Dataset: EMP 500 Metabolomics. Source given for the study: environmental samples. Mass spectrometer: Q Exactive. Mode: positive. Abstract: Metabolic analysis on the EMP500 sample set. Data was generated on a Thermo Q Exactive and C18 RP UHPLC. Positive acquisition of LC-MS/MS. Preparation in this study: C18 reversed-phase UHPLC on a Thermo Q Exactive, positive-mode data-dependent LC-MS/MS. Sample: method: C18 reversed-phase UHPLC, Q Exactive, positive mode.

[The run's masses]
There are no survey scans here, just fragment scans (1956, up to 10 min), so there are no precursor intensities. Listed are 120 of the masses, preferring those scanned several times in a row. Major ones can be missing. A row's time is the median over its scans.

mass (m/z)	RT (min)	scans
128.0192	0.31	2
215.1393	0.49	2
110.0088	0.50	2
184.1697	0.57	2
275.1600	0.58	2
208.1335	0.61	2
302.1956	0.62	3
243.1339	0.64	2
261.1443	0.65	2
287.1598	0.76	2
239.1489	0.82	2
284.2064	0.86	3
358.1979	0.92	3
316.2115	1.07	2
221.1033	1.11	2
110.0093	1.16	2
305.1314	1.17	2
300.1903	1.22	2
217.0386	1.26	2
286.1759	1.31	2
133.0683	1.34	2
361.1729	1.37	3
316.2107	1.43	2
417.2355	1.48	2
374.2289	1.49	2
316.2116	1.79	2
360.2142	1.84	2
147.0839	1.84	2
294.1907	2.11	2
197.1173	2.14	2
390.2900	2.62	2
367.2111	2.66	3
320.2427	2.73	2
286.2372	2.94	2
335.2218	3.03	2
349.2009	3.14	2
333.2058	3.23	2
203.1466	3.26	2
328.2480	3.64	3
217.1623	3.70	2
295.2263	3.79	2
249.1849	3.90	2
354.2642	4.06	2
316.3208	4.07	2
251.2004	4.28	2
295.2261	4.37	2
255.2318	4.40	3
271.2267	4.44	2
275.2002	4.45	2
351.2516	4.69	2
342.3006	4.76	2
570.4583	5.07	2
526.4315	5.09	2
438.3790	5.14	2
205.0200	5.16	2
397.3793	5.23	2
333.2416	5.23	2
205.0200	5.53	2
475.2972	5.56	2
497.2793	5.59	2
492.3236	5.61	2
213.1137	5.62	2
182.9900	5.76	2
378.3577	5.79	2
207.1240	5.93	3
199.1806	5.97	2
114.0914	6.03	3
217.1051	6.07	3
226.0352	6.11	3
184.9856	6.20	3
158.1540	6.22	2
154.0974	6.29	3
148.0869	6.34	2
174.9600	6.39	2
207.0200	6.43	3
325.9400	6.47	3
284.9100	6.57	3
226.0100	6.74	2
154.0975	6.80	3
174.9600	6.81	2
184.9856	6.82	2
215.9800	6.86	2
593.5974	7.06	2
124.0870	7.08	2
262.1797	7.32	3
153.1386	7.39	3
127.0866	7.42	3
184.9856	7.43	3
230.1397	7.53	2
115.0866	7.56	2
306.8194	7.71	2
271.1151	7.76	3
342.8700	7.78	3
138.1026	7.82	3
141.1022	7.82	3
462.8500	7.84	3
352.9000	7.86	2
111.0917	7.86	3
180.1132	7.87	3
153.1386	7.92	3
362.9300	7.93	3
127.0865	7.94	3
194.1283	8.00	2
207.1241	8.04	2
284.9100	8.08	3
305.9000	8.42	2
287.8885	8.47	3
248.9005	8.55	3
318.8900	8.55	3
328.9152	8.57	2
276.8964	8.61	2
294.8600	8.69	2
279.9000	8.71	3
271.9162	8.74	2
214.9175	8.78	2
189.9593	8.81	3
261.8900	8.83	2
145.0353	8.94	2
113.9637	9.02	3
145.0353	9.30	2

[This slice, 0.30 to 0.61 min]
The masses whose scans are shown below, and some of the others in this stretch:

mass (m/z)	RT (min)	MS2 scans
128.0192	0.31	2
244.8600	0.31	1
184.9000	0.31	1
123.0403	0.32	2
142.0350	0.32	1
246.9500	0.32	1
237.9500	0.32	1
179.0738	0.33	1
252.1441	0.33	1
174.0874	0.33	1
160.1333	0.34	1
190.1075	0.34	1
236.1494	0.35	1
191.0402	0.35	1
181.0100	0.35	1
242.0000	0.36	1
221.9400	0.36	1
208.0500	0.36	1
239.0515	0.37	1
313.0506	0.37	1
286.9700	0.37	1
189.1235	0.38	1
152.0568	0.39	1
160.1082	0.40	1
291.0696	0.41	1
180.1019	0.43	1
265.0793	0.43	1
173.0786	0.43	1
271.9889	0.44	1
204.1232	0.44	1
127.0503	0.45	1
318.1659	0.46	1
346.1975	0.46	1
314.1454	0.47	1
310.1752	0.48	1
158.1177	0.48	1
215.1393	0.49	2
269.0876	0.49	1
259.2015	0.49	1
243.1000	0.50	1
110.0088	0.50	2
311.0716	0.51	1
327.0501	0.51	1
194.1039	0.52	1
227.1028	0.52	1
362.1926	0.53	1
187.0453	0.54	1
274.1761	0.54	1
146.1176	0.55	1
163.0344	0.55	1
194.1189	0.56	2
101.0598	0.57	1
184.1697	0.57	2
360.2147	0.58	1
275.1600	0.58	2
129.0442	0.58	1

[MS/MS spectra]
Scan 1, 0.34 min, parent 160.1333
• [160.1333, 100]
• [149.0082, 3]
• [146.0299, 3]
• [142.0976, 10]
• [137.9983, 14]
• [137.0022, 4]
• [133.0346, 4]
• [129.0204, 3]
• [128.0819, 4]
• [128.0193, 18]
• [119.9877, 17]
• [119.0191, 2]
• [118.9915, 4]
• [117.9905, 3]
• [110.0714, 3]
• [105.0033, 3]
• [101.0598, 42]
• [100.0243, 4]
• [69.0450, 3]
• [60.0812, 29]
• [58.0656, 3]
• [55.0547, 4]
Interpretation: The ion is C8H18NO2+. Confidence 1.00.
Peak assignments: 160.1333 C8H18NO2+ precursor; 101.0598 C5H9O2+; 60.0812 C3H10N+; 58.0656 C3H8N+; 55.0547 C4H7+

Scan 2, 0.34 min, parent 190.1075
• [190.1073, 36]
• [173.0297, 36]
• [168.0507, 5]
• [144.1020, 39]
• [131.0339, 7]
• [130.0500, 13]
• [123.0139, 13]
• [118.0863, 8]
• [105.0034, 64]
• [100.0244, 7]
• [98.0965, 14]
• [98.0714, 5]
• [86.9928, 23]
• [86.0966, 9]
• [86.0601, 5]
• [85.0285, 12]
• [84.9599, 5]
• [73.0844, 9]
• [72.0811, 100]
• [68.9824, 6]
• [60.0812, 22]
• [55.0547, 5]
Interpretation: The ion is C8H16NO4+. Confidence 0.99.
Peak assignments: 190.1073 C8H16NO4+ precursor; 144.1020 C7H14NO2+; 131.0339 C5H7O4+; 130.0500 C5H8NO3+; 118.0863 C5H12NO2+; 98.0965 C6H12N+; 86.0966 C5H12N+; 86.0601 C4H8NO+; 85.0285 C4H5O2+; 72.0811 C4H10N+; 60.0812 C3H10N+; 55.0547 C4H7+

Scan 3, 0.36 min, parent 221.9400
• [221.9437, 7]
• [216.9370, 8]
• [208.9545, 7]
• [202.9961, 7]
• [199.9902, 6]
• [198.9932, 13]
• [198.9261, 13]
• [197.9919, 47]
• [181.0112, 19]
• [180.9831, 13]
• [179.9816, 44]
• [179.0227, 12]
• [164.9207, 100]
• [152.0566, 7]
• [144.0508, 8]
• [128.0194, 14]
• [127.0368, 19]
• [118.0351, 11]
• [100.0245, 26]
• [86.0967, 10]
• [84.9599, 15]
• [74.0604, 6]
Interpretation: Formula: undetermined. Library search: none.

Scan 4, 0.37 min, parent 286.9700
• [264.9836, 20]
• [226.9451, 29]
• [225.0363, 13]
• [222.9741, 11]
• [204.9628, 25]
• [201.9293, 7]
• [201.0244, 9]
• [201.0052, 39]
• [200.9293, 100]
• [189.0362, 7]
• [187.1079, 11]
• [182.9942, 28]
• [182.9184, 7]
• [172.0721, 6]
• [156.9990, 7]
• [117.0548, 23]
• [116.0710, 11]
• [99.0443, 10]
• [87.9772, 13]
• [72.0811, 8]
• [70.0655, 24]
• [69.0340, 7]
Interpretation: By mass alone: 72.0811 C4H10N+, 70.0655 C4H8N+, 69.0340 C4H5O+. Commonly read as 70.0655 (proline immonium), though other structures fit. Formula: undetermined. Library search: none.

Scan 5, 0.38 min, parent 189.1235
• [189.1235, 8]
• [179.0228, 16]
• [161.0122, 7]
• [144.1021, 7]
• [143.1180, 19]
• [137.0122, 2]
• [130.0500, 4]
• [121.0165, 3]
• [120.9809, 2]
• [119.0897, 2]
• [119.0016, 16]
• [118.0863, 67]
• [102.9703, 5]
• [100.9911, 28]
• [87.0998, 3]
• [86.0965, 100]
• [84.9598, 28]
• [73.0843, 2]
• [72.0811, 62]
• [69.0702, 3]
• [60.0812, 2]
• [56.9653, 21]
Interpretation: Likely formula C8H16N2O3 ([M+H]+, ion C8H17N2O3+). Confidence 0.96. Class: Carboxylic acids and derivatives.
Structure candidates for C8H16N2O3 [M+H]+, most likely first: Ala-Val, CC(N)C(=O)NC(C(=O)O)C(C)C 0.10; CCCC(NC(=O)C(C)N)C(=O)O 0.03; none of these 0.87
Peak assignments: 189.1235 C8H17N2O3+ precursor; 144.1021 C7H14NO2+; 143.1180 C7H15N2O+; 130.0500 C5H8NO3+; 118.0863 C5H12NO2+; 86.0965 C5H12N+; 72.0811 C4H10N+

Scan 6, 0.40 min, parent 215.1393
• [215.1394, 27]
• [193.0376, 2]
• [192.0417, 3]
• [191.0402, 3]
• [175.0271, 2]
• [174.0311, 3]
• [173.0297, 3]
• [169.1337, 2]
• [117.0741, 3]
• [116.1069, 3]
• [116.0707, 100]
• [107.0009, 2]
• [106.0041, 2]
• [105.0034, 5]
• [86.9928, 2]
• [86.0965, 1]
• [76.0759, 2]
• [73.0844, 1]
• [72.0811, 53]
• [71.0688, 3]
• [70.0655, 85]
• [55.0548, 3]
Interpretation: Valylproline, C10H18N2O3, [M+H]+, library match (level 2). SMILES CC(C)C(N)C(=O)N1CCCC1C(=O)O. Belongs to Carboxylic acids and derivatives.
Peak assignments: 215.1394 C10H19N2O3+ precursor; 116.0707 C5H10NO2+; 86.0965 C5H12N+; 72.0811 C4H10N+ valine immonium; 70.0655 C4H8N+ pyrrolinium (proline/pyrrolidine immonium); 55.0548 C4H7+

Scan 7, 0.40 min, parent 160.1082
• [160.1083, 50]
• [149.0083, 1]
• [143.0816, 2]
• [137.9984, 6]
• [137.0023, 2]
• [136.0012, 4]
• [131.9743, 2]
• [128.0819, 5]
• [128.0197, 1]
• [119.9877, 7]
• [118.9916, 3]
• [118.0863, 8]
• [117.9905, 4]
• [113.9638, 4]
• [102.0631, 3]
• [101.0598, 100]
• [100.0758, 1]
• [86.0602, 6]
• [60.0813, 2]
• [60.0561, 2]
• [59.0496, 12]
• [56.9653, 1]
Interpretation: Likely formula C6H13N3O2 ([M+H]+, ion C6H14N3O2+). Confidence 0.95. Class: Carboxylic acids and derivatives.
Structure candidates for C6H13N3O2 [M+H]+, most likely first: Guanidinobutyric acid methyl ester, COC(=O)CCCNC(=N)N 0.36; delta-guanidinovaleric acid, N=C(N)NCCCCC(=O)O 0.07; none of these 0.57
Peak assignments: 160.1083 C6H14N3O2+ precursor; 128.0819 C5H10N3O+; 118.0863 C5H12NO2+; 101.0598 C5H9O2+; 86.0602 C4H8NO+; 59.0496 C3H7O+

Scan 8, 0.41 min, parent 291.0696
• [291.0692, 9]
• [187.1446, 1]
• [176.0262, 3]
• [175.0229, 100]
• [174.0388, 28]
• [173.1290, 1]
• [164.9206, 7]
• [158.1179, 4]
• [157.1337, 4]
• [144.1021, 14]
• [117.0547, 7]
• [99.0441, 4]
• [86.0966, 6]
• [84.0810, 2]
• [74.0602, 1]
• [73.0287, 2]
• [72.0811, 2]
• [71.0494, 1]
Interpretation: [M+Na]+ of C10H12N4O5, probably Inosine, O=c1nc[nH]c2c1ncn2C1OC(CO)C(O)C1O. Confidence 0.80. Class: Purine nucleosides. Another ion of the same compound would help confirm this.
Peak assignments: 291.0692 C10H12N4NaO5+ precursor; 175.0229 C5H4N4NaO2+; 117.0547 C5H9O3+; 99.0441 C5H7O2+

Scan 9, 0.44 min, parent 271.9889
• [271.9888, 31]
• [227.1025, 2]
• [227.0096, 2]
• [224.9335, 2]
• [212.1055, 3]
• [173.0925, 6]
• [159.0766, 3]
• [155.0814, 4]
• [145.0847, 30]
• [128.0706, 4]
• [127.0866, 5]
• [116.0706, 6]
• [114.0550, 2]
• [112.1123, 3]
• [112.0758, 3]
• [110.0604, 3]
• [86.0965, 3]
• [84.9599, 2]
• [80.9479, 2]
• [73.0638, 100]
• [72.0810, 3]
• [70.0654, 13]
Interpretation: By mass alone: 70.0654 C4H8N+. Formula: undetermined. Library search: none.

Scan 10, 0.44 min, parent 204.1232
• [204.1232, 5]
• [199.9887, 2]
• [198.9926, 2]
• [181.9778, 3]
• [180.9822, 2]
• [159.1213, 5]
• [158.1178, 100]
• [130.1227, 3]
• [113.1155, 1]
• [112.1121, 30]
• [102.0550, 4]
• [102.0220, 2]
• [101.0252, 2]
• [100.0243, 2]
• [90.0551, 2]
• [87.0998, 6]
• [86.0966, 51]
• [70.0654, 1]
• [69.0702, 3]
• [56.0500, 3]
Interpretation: The ion is C9H18NO4+. Confidence 1.00. Class: Carboxylic acids and derivatives.
Peak assignments: 204.1232 C9H18NO4+ precursor; 158.1178 C8H16NO2+; 112.1121 C7H14N+; 102.0550 C4H8NO2+; 86.0966 C5H12N+

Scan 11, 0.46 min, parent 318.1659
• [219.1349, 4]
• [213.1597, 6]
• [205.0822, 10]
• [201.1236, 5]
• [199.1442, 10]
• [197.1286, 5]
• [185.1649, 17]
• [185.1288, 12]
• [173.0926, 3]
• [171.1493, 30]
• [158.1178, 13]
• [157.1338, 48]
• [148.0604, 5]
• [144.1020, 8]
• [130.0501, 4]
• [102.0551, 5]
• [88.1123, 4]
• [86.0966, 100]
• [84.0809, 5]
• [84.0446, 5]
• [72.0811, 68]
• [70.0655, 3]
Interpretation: Likely formula C13H23N3O6 ([M+H]+, ion C13H24N3O6+). Confidence 0.97.
Structure candidates for C13H23N3O6 [M+H]+, most likely first: Ala-Val-Glu, CC(N)C(=O)NC(C(=O)NC(CCC(=O)O)C(=O)O)C(C)C 0.09; Val-Ala-Glu, CC(NC(=O)C(N)C(C)C)C(=O)NC(CCC(=O)O)C(=O)O 0.07; Gly-Ile-Glu, CCC(C)C(NC(=O)CN)C(=O)NC(CCC(=O)O)C(=O)O 0.03; none of these 0.81
Peak assignments: 213.1597 C11H21N2O2+; 205.0822 C7H13N2O5+; 201.1236 C9H17N2O3+; 199.1442 C10H19N2O2+; 197.1286 C10H17N2O2+; 185.1649 C10H21N2O+; 185.1288 C9H17N2O2+; 171.1493 C9H19N2O+; 158.1178 C8H16NO2+; 157.1338 C8H17N2O+; 148.0604 C5H10NO4+; 144.1020 C7H14NO2+; 130.0501 C5H8NO3+; 102.0551 C4H8NO2+; 88.1123 C5H14N+; 86.0966 C5H12N+; 84.0809 C5H10N+; 84.0446 C4H6NO+; 72.0811 C4H10N+

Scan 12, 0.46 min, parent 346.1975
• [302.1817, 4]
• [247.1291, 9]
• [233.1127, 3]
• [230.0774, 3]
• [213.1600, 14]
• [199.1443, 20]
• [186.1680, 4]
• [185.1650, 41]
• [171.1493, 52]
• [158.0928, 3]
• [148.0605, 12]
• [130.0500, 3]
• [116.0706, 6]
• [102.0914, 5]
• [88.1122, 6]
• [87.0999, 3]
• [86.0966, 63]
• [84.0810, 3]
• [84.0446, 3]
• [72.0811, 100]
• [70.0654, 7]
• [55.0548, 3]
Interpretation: Tentatively Val-Val-Glu, CC(C)C(N)C(=O)NC(C(=O)NC(CCC(=O)O)C(=O)O)C(C)C or a related isomer (C15H27N3O6, [M+H]+). Confidence 0.51.
Structure candidates for C15H27N3O6 [M+H]+, most likely first: Val-Val-Glu, CC(C)C(N)C(=O)NC(C(=O)NC(CCC(=O)O)C(=O)O)C(C)C 0.42; Val-Glu-Val, CC(C)C(N)C(=O)NC(CCC(=O)O)C(=O)NC(C(=O)O)C(C)C 0.03; none of these 0.55
Peak assignments: 247.1291 C10H19N2O5+; 213.1600 C11H21N2O2+; 199.1443 C10H19N2O2+; 185.1650 C10H21N2O+; 171.1493 C9H19N2O+; 148.0605 C5H10NO4+; 116.0706 C5H10NO2+; 102.0914 C5H12NO+; 88.1122 C5H14N+; 86.0966 C5H12N+; 72.0811 C4H10N+; 70.0654 C4H8N+

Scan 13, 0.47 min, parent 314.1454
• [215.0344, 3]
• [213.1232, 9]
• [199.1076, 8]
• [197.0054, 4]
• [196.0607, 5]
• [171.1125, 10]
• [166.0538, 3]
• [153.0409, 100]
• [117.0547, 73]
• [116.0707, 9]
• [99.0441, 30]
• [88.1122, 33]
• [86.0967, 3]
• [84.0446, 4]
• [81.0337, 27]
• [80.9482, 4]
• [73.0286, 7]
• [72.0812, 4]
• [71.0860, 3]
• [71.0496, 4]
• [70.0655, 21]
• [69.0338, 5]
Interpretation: Likely formula C12H16N4O5 ([M+NH4]+, ion C12H20N5O5+). Confidence 0.85.
Peak assignments: 213.1232 C10H17N2O3+; 199.1076 C9H15N2O3+; 171.1125 C8H15N2O2+; 153.0409 C5H5N4O2+; 117.0547 C5H9O3+; 116.0707 C5H10NO2+; 99.0441 C5H7O2+; 88.1122 C5H14N+; 81.0337 C5H5O+; 73.0286 C3H5O2+; 71.0496 C4H7O+; 70.0655 C4H8N+; 69.0338 C4H5O+

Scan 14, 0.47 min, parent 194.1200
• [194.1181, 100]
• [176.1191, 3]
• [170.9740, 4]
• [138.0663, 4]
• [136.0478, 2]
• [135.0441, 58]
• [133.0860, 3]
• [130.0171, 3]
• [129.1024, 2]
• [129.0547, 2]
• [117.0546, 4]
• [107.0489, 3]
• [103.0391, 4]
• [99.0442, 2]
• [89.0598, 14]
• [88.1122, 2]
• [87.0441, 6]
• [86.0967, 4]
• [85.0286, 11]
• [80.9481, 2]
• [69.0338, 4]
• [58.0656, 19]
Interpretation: Likely formula C11H15NO2 ([M+H]+, ion C11H16NO2+). Confidence 0.79.
Structure candidates for C11H15NO2 [M+H]+, most likely first: Butyl 4-aminobenzoate, CCCCOC(=O)c1ccc(N)cc1 0.20; pentyl pyridine-4-carboxylate, CCCCCOC(=O)c1ccncc1 0.04; none of these 0.76
Peak assignments: 194.1181 C11H16NO2+ precursor; 135.0441 C8H7O2+; 107.0489 C7H7O+; 87.0441 C4H7O2+; 86.0967 C5H12N+; 85.0286 C4H5O2+; 69.0338 C4H5O+; 58.0656 C3H8N+

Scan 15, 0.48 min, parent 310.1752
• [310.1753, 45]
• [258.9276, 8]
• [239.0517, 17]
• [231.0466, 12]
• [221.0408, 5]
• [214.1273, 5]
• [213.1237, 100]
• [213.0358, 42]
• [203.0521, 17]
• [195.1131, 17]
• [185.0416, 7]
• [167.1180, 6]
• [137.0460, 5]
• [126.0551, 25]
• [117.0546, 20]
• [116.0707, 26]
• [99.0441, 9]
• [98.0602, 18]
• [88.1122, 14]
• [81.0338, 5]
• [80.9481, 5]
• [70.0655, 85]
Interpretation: Tentatively Pro-Pro-Pro, O=C(O)C1CCCN1C(=O)C1CCCN1C(=O)C1CCCN1 or a related isomer (C15H23N3O4, [M+H]+). Confidence 0.61. Class: Polypeptides.
Peak assignments: 310.1753 C15H24N3O4+ precursor; 213.1237 C10H17N2O3+; 195.1131 C10H15N2O2+; 167.1180 C9H15N2O+; 126.0551 C6H8NO2+; 117.0546 C5H9O3+; 116.0707 C5H10NO2+; 99.0441 C5H7O2+; 98.0602 C5H8NO+; 88.1122 C5H14N+; 81.0338 C5H5O+; 70.0655 C4H8N+

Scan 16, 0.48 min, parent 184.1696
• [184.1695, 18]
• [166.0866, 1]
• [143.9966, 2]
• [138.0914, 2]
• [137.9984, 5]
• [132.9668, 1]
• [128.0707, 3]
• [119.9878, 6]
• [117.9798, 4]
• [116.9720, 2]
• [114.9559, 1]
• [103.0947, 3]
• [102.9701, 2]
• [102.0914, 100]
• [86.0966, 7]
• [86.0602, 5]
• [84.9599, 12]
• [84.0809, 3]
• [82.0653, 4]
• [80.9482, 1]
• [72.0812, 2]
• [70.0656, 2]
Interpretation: Likely formula C11H21NO ([M+H]+, ion C11H22NO+). Confidence 0.78.
Peak assignments: 184.1695 C11H22NO+ precursor; 102.0914 C5H12NO+; 86.0966 C5H12N+; 86.0602 C4H8NO+

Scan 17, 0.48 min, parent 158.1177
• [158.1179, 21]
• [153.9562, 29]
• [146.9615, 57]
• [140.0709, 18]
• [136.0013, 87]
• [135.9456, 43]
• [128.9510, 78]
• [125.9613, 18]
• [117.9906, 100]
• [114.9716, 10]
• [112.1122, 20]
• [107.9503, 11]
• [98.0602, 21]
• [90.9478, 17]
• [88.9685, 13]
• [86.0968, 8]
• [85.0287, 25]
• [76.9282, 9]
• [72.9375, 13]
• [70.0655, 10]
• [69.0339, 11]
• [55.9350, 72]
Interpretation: Likely formula C8H15NO2 ([M+H]+, ion C8H16NO2+). Much of the strong signal is not assigned to this ion.

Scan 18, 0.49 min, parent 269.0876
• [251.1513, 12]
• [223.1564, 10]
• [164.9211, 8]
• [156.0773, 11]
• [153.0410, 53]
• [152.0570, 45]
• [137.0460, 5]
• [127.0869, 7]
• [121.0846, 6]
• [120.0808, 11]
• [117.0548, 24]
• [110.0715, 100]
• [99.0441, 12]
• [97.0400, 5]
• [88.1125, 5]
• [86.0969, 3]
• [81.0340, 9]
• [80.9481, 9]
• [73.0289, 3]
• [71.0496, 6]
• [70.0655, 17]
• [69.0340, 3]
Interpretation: Comes out with scan 8, and the two masses fit one molecule, C10H12N4O5, as [M+Na]+ there and [M+H]+ here. The ion is then C10H13N4O5+.
Peak assignments: 156.0773 C6H10N3O2+; 153.0410 C5H5N4O2+; 137.0460 C5H5N4O+; 127.0869 C6H11N2O+; 120.0808 C8H10N+; 117.0548 C5H9O3+; 110.0715 C5H8N3+; 99.0441 C5H7O2+; 97.0400 C4H5N2O+; 81.0340 C5H5O+; 71.0496 C4H7O+; 70.0655 C4H8N+

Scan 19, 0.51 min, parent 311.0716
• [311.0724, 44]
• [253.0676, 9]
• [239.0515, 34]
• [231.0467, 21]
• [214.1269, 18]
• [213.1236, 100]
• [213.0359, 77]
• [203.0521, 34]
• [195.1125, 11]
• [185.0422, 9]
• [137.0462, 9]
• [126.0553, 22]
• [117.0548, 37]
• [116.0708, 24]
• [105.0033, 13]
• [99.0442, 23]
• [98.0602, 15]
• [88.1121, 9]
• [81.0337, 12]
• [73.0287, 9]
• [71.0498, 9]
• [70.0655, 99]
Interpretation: By mass alone: 117.0548 C5H9O3+, 116.0708 C5H10NO2+, 88.1121 C5H14N+, 73.0287 C3H5O2+, 71.0498 C4H7O+, 70.0655 C4H8N+. Commonly read as 70.0655 (proline immonium), though other structures fit. Formula: undetermined. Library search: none.

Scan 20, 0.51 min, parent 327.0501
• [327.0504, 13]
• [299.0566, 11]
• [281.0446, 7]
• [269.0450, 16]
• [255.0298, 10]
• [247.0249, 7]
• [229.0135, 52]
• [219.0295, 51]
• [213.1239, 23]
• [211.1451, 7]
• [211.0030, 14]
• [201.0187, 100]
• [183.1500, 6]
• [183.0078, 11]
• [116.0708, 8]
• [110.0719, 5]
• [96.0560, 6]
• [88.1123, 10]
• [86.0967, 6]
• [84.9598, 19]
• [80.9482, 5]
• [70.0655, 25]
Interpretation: Likely metal adduct ion. Confidence 0.68.

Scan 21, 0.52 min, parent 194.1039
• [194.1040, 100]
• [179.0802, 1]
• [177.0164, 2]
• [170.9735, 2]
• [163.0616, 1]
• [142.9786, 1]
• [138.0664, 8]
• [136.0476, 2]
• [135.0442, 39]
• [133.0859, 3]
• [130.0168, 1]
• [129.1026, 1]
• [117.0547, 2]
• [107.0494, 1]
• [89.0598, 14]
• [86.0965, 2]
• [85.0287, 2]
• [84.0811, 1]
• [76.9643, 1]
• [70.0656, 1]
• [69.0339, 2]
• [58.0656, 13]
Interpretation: Ion formula probably C8H12N5O+. This spectrum alone may not be enough to confirm it.

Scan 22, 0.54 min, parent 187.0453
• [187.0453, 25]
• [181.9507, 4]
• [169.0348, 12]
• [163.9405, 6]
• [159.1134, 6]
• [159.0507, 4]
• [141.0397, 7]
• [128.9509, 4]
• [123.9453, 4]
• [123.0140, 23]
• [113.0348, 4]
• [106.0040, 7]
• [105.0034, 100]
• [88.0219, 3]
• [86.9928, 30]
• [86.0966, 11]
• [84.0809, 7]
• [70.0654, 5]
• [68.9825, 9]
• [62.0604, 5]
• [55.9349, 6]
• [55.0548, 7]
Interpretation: Neutral losses: H2O to 169.0348. Ranked ion formulas (unconfirmed): C5H7N4O4+ 0.43. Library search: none.

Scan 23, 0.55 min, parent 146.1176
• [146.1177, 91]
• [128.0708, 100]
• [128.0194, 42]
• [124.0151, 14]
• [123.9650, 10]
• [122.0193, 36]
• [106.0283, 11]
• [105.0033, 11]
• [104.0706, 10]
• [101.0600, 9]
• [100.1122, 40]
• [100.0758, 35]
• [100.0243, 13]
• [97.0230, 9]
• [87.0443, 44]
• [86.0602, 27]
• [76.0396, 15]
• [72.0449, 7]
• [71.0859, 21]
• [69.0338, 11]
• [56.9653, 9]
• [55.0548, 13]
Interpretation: The ion is C7H16NO2+.

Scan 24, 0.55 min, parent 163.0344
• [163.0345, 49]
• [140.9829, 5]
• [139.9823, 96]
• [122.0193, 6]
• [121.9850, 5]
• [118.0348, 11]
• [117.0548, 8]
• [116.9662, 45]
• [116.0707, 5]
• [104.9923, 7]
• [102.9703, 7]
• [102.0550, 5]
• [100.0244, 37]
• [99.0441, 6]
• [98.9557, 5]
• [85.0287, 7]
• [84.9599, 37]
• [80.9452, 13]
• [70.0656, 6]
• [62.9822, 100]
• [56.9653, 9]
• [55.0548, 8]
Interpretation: Likely inorganic or metal-containing ion. This scan alone may not settle the call. Confidence 0.73.

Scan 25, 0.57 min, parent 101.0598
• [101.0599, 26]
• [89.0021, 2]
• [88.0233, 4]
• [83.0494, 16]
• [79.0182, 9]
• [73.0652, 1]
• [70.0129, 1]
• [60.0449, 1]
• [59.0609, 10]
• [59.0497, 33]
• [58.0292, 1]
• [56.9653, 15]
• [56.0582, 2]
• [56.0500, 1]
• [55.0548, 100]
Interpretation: Tentatively 5-valerolactone, O=C1CCCCO1 (C5H8O2, [M+H]+). Confidence 0.63. Class: Lactones.
Structure candidates for C5H8O2 [M+H]+, most likely first: 5-valerolactone, O=C1CCCCO1 0.63; Gamma-Valerolactone, CC1CCC(=O)O1 0.05; none of these 0.32
Peak assignments: 101.0599 C5H9O2+ precursor; 83.0494 C5H7O+; 59.0497 C3H7O+; 55.0548 C4H7+

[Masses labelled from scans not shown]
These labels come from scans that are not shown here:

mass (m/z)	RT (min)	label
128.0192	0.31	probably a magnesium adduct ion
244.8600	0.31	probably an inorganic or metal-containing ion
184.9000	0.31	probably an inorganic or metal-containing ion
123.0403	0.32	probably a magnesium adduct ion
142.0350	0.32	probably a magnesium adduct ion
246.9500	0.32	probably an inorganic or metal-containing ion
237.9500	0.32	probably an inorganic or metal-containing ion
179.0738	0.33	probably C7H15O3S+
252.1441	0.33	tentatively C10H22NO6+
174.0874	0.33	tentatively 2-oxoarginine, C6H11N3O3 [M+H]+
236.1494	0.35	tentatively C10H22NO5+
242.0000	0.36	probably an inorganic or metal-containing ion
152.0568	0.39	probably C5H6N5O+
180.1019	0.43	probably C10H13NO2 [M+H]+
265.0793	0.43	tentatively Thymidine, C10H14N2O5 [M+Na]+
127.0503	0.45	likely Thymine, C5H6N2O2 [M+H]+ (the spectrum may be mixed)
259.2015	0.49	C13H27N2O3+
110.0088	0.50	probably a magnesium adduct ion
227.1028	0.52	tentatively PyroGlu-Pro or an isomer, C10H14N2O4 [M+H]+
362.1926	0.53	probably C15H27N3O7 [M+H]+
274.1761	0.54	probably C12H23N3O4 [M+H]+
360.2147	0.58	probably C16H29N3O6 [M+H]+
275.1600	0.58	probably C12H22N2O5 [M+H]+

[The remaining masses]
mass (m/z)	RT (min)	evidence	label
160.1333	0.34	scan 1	C8H18NO2+
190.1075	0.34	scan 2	C8H16NO4+
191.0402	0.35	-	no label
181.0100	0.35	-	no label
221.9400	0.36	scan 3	no label
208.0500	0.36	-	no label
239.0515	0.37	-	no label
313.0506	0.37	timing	probably [M+2Na-H]+ of the molecule that gives 291.0696 (likely Inosine)
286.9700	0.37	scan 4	no label
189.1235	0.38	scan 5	probably C8H16N2O3 [M+H]+
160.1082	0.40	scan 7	probably C6H13N3O2 [M+H]+
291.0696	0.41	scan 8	likely Inosine, C10H12N4O5 [M+Na]+
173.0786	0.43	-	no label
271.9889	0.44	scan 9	no label
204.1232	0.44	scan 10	C9H18NO4+
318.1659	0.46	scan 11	probably C13H23N3O6 [M+H]+
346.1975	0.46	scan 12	tentatively Val-Val-Glu or an isomer, C15H27N3O6 [M+H]+
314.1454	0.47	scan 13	probably C12H16N4O5 [M+NH4]+
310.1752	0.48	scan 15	tentatively Pro-Pro-Pro or an isomer, C15H23N3O4 [M+H]+
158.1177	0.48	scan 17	probably C8H15NO2 [M+H]+ (the spectrum may be mixed)
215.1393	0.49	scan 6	putatively Valylproline, C10H18N2O3 [M+H]+
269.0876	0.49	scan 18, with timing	probably [M+H]+ of the molecule that gives 291.0696 (likely Inosine)
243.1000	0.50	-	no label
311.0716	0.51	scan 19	no label
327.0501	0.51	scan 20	probably a metal adduct ion
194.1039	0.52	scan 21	tentatively C8H12N5O+
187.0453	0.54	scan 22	no label
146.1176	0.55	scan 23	probably C7H16NO2+
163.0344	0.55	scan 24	probably an inorganic or metal-containing ion
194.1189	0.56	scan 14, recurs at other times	probably C11H15NO2 [M+H]+ (perhaps background, or a peak's tail)
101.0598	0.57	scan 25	tentatively 5-valerolactone, C5H8O2 [M+H]+
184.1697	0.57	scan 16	probably C11H21NO [M+H]+
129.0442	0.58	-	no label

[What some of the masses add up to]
- At 0.41 min, 3 masses probably come from one molecule, likely Inosine (C10H12N4O5): 291.0696 [M+Na]+, 269.0876 [M+H]+ and 313.0506 [M+2Na-H]+.